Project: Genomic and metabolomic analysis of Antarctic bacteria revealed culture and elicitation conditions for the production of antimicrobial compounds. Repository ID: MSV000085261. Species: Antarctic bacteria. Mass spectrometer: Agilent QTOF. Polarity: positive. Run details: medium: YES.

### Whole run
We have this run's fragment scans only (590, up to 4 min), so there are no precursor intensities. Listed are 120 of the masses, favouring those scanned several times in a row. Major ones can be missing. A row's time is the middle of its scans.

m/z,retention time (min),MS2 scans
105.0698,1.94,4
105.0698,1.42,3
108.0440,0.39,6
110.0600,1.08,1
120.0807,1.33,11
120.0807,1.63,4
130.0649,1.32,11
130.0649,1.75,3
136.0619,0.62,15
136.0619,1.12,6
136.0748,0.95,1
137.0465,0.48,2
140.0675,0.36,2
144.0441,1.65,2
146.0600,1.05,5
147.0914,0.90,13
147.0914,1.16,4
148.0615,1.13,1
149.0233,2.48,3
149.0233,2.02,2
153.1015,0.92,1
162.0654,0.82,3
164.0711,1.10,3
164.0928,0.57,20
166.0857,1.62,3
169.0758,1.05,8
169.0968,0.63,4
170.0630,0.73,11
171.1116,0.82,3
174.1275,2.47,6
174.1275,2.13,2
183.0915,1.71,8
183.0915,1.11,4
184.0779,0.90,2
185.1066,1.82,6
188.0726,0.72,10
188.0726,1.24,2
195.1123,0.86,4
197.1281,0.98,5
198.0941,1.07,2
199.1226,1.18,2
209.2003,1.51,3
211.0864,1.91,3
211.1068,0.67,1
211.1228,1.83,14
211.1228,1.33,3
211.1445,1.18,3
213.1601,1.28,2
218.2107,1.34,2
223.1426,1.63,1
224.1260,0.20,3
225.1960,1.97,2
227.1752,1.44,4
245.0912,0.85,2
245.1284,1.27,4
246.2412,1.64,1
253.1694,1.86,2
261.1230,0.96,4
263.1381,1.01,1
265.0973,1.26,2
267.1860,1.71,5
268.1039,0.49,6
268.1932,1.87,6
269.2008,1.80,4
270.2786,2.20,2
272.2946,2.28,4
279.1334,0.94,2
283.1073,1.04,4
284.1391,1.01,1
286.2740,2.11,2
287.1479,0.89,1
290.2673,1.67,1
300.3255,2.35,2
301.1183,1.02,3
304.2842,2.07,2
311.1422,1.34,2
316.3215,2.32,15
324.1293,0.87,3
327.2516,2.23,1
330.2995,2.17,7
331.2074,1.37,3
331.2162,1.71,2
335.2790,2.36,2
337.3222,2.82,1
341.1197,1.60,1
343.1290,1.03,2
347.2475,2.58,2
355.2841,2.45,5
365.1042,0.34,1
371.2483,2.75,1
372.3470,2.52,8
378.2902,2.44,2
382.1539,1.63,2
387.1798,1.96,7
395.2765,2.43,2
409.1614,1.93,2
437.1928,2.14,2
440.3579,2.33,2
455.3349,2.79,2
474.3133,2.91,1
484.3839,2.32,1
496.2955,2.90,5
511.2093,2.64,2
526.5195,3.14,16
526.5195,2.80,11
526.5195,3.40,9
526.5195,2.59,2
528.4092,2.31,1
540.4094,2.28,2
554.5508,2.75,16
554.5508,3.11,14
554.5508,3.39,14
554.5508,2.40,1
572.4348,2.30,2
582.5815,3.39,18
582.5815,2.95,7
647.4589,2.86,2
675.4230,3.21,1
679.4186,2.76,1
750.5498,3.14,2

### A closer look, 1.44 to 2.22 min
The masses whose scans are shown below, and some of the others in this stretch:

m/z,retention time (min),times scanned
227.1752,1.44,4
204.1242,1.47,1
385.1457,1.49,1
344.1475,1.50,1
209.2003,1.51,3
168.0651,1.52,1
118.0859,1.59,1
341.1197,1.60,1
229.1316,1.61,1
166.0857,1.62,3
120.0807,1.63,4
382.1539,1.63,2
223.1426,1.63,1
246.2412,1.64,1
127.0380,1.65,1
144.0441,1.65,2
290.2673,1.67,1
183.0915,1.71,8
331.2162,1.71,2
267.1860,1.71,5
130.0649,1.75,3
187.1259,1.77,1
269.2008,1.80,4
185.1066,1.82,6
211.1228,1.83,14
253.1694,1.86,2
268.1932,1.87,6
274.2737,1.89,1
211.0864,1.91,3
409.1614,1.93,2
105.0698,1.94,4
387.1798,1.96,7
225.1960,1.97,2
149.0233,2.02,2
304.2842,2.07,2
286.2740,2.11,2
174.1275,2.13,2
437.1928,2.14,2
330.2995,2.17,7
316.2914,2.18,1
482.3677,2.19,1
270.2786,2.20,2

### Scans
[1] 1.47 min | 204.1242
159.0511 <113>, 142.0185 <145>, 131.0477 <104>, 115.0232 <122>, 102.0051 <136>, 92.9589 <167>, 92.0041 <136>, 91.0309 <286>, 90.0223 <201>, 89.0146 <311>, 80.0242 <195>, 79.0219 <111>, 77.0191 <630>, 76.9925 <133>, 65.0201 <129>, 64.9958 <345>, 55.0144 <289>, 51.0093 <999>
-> Ion formula probably C10H14N5+. This scan alone may not settle the call. Some main peaks are unassigned, so the spectrum may be mixed.

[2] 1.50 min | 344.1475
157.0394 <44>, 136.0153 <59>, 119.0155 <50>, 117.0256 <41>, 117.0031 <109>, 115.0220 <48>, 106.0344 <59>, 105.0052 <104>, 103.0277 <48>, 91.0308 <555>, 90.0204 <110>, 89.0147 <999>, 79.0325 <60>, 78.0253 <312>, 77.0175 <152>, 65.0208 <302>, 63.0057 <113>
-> Composition C19H22NO5+; not identified further. This scan alone may not settle the call. Some main peaks are unassigned, so the spectrum may be mixed.

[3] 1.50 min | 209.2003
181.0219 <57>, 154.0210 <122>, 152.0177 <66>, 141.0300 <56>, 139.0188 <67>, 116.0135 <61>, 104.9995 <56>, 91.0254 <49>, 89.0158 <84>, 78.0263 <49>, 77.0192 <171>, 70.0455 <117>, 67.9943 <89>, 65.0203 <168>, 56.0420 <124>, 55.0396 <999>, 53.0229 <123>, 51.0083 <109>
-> Composition C13H25N2+; not identified further. This scan alone may not settle the call. Some main peaks are unassigned, so the spectrum may be mixed.

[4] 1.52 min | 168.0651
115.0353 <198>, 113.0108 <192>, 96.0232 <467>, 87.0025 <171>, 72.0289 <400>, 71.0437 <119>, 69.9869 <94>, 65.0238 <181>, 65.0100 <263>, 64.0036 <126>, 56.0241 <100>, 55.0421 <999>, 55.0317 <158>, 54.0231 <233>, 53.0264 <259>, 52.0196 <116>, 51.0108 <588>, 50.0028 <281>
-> Ion formula probably C8H10NO3+. (p = 0.81).
Annotated peaks: 65.0238 CH5O3+; 52.0196 C3H2N+; 50.0028 C3N+

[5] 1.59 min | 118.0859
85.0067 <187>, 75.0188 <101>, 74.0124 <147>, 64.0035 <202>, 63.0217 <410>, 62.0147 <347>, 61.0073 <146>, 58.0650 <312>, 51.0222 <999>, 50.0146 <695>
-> Ion formula probably C5H12NO2+. (p = 0.67).
Annotated peaks: 58.0650 C3H8N+; 51.0222 C4H3+

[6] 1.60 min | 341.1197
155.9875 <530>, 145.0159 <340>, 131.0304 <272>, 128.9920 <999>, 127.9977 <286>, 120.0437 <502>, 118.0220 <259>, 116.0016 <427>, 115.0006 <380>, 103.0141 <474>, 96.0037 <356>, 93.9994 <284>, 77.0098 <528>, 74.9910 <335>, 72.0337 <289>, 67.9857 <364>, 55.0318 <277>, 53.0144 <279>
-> Fragments with one fitting formula: 115.0006 C4H3O4+, 53.0144 C2HN2+.

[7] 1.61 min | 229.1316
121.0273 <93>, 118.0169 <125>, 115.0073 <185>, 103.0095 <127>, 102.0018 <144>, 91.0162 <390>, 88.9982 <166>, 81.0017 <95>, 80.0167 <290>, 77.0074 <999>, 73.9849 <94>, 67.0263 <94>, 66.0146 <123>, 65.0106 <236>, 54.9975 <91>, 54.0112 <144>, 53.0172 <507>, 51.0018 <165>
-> Ion formula probably C14H17N2O+. This scan alone may not settle the call. Some main peaks are unassigned, so the spectrum may be mixed.

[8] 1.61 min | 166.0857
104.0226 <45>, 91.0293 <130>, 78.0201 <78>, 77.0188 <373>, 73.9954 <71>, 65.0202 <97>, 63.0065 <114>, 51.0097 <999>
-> Ion C9H12NO2+, likely [M+H]+ of C9H11NO2; structure open. (p = 0.90).
Structure candidates for C9H11NO2 [M+H]+, most likely first: 0.17 4-(Dimethylamino)benzoic acid, CN(C)c1ccc(C(=O)O)cc1; 0.11 Phenylalanine, NC(Cc1ccccc1)C(=O)O; 0.03 Methyl 2-(methylamino)benzoate, CNc1ccccc1C(=O)OC; 0.69 not listed

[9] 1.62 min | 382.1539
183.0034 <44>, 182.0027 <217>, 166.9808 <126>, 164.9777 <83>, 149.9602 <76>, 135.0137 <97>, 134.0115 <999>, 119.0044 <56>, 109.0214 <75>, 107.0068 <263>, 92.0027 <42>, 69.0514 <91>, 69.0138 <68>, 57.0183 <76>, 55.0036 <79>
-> [M+H]+ of C16H23N5O4S; best candidate, uncertain: CSc1nc(NCC=C(C)C)c2ncn(C3OC(CO)C(O)C3O)c2n1. (p = 0.58). Class: Purine nucleosides. This scan alone may not settle the call.
Structure candidates for C16H23N5O4S [M+H]+, most likely first: 0.58 CSc1nc(NCC=C(C)C)c2ncn(C3OC(CO)C(O)C3O)c2n1; 0.42 not listed

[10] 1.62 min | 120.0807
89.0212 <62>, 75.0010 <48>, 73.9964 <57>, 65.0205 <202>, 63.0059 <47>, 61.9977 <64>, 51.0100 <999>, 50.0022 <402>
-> Composition C8H10N+; not identified further. (p = 0.99).
Annotated peaks: 50.0022 C3N+

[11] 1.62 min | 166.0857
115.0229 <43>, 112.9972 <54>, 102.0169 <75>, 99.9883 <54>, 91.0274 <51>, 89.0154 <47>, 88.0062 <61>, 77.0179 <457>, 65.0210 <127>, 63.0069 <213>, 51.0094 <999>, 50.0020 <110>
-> Ion C9H12NO2+, likely [M+H]+ of C9H11NO2; structure open. (p = 0.90).
Annotated peaks: 50.0020 C3N+
Structure candidates for C9H11NO2 [M+H]+, most likely first: 0.17 4-(Dimethylamino)benzoic acid, CN(C)c1ccc(C(=O)O)cc1; 0.11 Phenylalanine, NC(Cc1ccccc1)C(=O)O; 0.03 Methyl 2-(methylamino)benzoate, CNc1ccccc1C(=O)OC; 0.69 not listed

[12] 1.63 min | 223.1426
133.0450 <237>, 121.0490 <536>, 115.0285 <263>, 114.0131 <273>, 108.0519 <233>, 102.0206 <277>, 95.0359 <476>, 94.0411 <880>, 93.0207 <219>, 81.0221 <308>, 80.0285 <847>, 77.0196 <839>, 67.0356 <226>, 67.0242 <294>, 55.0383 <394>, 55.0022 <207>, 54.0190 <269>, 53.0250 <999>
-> Ion formula probably C12H19N2O2+. This scan alone may not settle the call. Some main peaks are unassigned, so the spectrum may be mixed.

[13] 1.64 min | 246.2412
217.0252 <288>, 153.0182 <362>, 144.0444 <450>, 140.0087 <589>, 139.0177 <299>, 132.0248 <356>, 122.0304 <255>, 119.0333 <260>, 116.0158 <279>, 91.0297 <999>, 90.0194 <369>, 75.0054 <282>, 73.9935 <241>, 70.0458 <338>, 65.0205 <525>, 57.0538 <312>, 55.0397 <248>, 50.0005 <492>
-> Ion formula probably C14H32NO2+. This scan alone may not settle the call. Some main peaks are unassigned, so the spectrum may be mixed.

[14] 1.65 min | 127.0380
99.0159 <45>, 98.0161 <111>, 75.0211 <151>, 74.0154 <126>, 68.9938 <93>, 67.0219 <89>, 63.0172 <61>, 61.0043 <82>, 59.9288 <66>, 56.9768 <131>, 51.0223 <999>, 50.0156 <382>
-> Candidate ion formulas, none certain: C6H7O3+, score 0.90. If right, neutral C6H6O3, [M+H]+.

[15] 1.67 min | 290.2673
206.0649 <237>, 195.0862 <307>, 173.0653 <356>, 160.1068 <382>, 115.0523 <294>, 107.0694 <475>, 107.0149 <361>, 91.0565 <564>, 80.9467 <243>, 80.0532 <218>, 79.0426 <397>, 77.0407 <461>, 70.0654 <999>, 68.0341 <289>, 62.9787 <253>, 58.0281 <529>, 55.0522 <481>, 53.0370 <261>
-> Ion formula probably C16H36NO3+. This scan alone may not settle the call. Some main peaks are unassigned, so the spectrum may be mixed.

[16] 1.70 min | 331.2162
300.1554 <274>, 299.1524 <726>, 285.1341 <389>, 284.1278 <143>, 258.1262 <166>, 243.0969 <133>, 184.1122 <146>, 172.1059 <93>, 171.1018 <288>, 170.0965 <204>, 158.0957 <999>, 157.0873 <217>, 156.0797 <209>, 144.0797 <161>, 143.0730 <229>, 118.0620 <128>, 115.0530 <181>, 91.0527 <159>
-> [M]+ of C23H27N2; best candidate, uncertain: CN1C(=CC2=[N+](C)c3ccccc3C2(C)C)C(C)(C)c2ccccc21. (p = 0.59).
Annotated peaks: 258.1262 C19H16N+; 184.1122 C13H14N+; 170.0965 C12H12N+; 158.0957 C11H12N+; 156.0797 C11H10N+; 144.0797 C10H10N+; 115.0530 C9H7+; 91.0527 C7H7+
Structure candidates for C23H27N2 [M]+, most likely first: 0.59 CN1C(=CC2=[N+](C)c3ccccc3C2(C)C)C(C)(C)c2ccccc21; 0.41 not listed

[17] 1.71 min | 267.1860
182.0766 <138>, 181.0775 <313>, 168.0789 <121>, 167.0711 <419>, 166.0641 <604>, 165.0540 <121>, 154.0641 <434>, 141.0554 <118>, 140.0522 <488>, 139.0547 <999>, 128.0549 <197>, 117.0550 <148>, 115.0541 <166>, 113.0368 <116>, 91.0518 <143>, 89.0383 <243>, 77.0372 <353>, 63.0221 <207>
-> Reads as calcium adduct ion (CaC14H29NO+). (p = 0.55)

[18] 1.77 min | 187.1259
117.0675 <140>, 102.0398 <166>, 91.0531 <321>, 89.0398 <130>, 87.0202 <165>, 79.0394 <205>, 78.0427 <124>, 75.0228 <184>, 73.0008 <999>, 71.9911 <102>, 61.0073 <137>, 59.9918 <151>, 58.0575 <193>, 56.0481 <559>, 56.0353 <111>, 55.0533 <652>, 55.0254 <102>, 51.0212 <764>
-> Ion C9H19N2S+, likely [M+H]+ of C9H18N2S; structure open. This scan alone may not settle the call. (p = 0.85).
Annotated peaks: 91.0531 C7H7+; 89.0398 C7H5+; 71.9911 C2H2NS+; 56.0481 C3H6N+; 55.0533 C4H7+; 51.0212 C4H3+

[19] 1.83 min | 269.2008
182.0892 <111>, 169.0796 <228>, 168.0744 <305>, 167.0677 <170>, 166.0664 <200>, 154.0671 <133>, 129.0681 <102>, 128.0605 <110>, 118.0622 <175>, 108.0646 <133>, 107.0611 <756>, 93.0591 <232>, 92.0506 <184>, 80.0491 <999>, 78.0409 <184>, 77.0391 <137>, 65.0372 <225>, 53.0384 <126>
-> Ion C18H25N2+, likely [M+H]+ of C18H24N2; structure open. This scan alone may not settle the call. (p = 0.93).
Annotated peaks: 129.0681 C10H9+; 107.0611 C6H7N2+; 92.0506 C6H6N+; 80.0491 C5H6N+; 77.0391 C6H5+; 65.0372 C5H5+; 53.0384 C4H5+
Structure candidates for C18H24N2 [M+H]+, most likely first: 0.22 6PPD, CC(C)CC(C)Nc1ccc(Nc2ccccc2)cc1; 0.11 4-N-hexan-2-yl-1-N-phenylbenzene-1,4-diamine, CCCCC(C)Nc1ccc(Nc2ccccc2)cc1; 0.67 not listed

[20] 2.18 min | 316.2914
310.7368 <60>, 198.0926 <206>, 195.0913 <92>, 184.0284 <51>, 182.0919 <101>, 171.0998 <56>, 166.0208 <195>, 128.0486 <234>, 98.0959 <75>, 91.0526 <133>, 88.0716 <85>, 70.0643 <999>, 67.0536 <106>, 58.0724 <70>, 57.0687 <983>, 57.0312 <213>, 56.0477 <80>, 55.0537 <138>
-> Fragments with one fitting formula: 98.0959 C6H12N+, 70.0643 C4H8N+, 57.0687 C4H9+, 56.0477 C3H6N+, 55.0537 C4H7+. Commonly read as 70.0643 (proline immonium), though other structures fit.

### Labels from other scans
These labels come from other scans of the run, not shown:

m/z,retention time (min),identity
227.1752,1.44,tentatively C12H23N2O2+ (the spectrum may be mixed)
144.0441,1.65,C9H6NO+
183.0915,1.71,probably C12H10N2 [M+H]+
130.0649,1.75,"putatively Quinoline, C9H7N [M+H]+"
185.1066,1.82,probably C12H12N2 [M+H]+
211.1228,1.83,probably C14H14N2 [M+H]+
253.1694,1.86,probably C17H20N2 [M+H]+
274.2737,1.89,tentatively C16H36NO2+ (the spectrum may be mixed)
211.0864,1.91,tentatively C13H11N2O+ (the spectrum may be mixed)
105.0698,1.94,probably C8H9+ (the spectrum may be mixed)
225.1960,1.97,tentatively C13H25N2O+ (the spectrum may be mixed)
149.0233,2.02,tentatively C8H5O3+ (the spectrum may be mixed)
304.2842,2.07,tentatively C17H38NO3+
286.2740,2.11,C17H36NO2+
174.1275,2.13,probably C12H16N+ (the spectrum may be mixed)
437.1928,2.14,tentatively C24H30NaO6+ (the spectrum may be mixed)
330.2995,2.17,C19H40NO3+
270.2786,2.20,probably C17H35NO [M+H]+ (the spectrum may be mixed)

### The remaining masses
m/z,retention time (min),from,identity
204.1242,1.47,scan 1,tentatively C10H14N5+ (the spectrum may be mixed)
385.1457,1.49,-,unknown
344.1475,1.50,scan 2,probably C19H22NO5+ (the spectrum may be mixed)
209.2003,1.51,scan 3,probably C13H25N2+ (the spectrum may be mixed)
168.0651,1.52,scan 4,tentatively C8H10NO3+
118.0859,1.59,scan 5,tentatively C5H12NO2+
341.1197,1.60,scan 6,unknown
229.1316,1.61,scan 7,tentatively C14H17N2O+ (the spectrum may be mixed)
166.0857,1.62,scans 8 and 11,probably C9H11NO2 [M+H]+
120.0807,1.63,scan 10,C8H10N+
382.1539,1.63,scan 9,"tentatively CSc1nc(NCC=C(C)C)c2ncn(C3OC(CO)C(O)C3O)c2n1, C16H23N5O4S [M+H]+"
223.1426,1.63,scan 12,tentatively C12H19N2O2+ (the spectrum may be mixed)
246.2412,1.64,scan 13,tentatively C14H32NO2+ (the spectrum may be mixed)
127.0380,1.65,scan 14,unknown
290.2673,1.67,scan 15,tentatively C16H36NO3+ (the spectrum may be mixed)
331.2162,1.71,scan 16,"tentatively CN1C(=CC2=[N+](C)c3ccccc3C2(C)C)C(C)(C)c2ccccc21, C23H27N2 [M]+, usually a lab contaminant"
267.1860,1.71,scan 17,probably a calcium adduct ion
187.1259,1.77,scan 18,probably C9H18N2S [M+H]+
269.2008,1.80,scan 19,probably C18H24N2 [M+H]+
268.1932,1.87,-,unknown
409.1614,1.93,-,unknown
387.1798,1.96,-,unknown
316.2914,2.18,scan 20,unknown
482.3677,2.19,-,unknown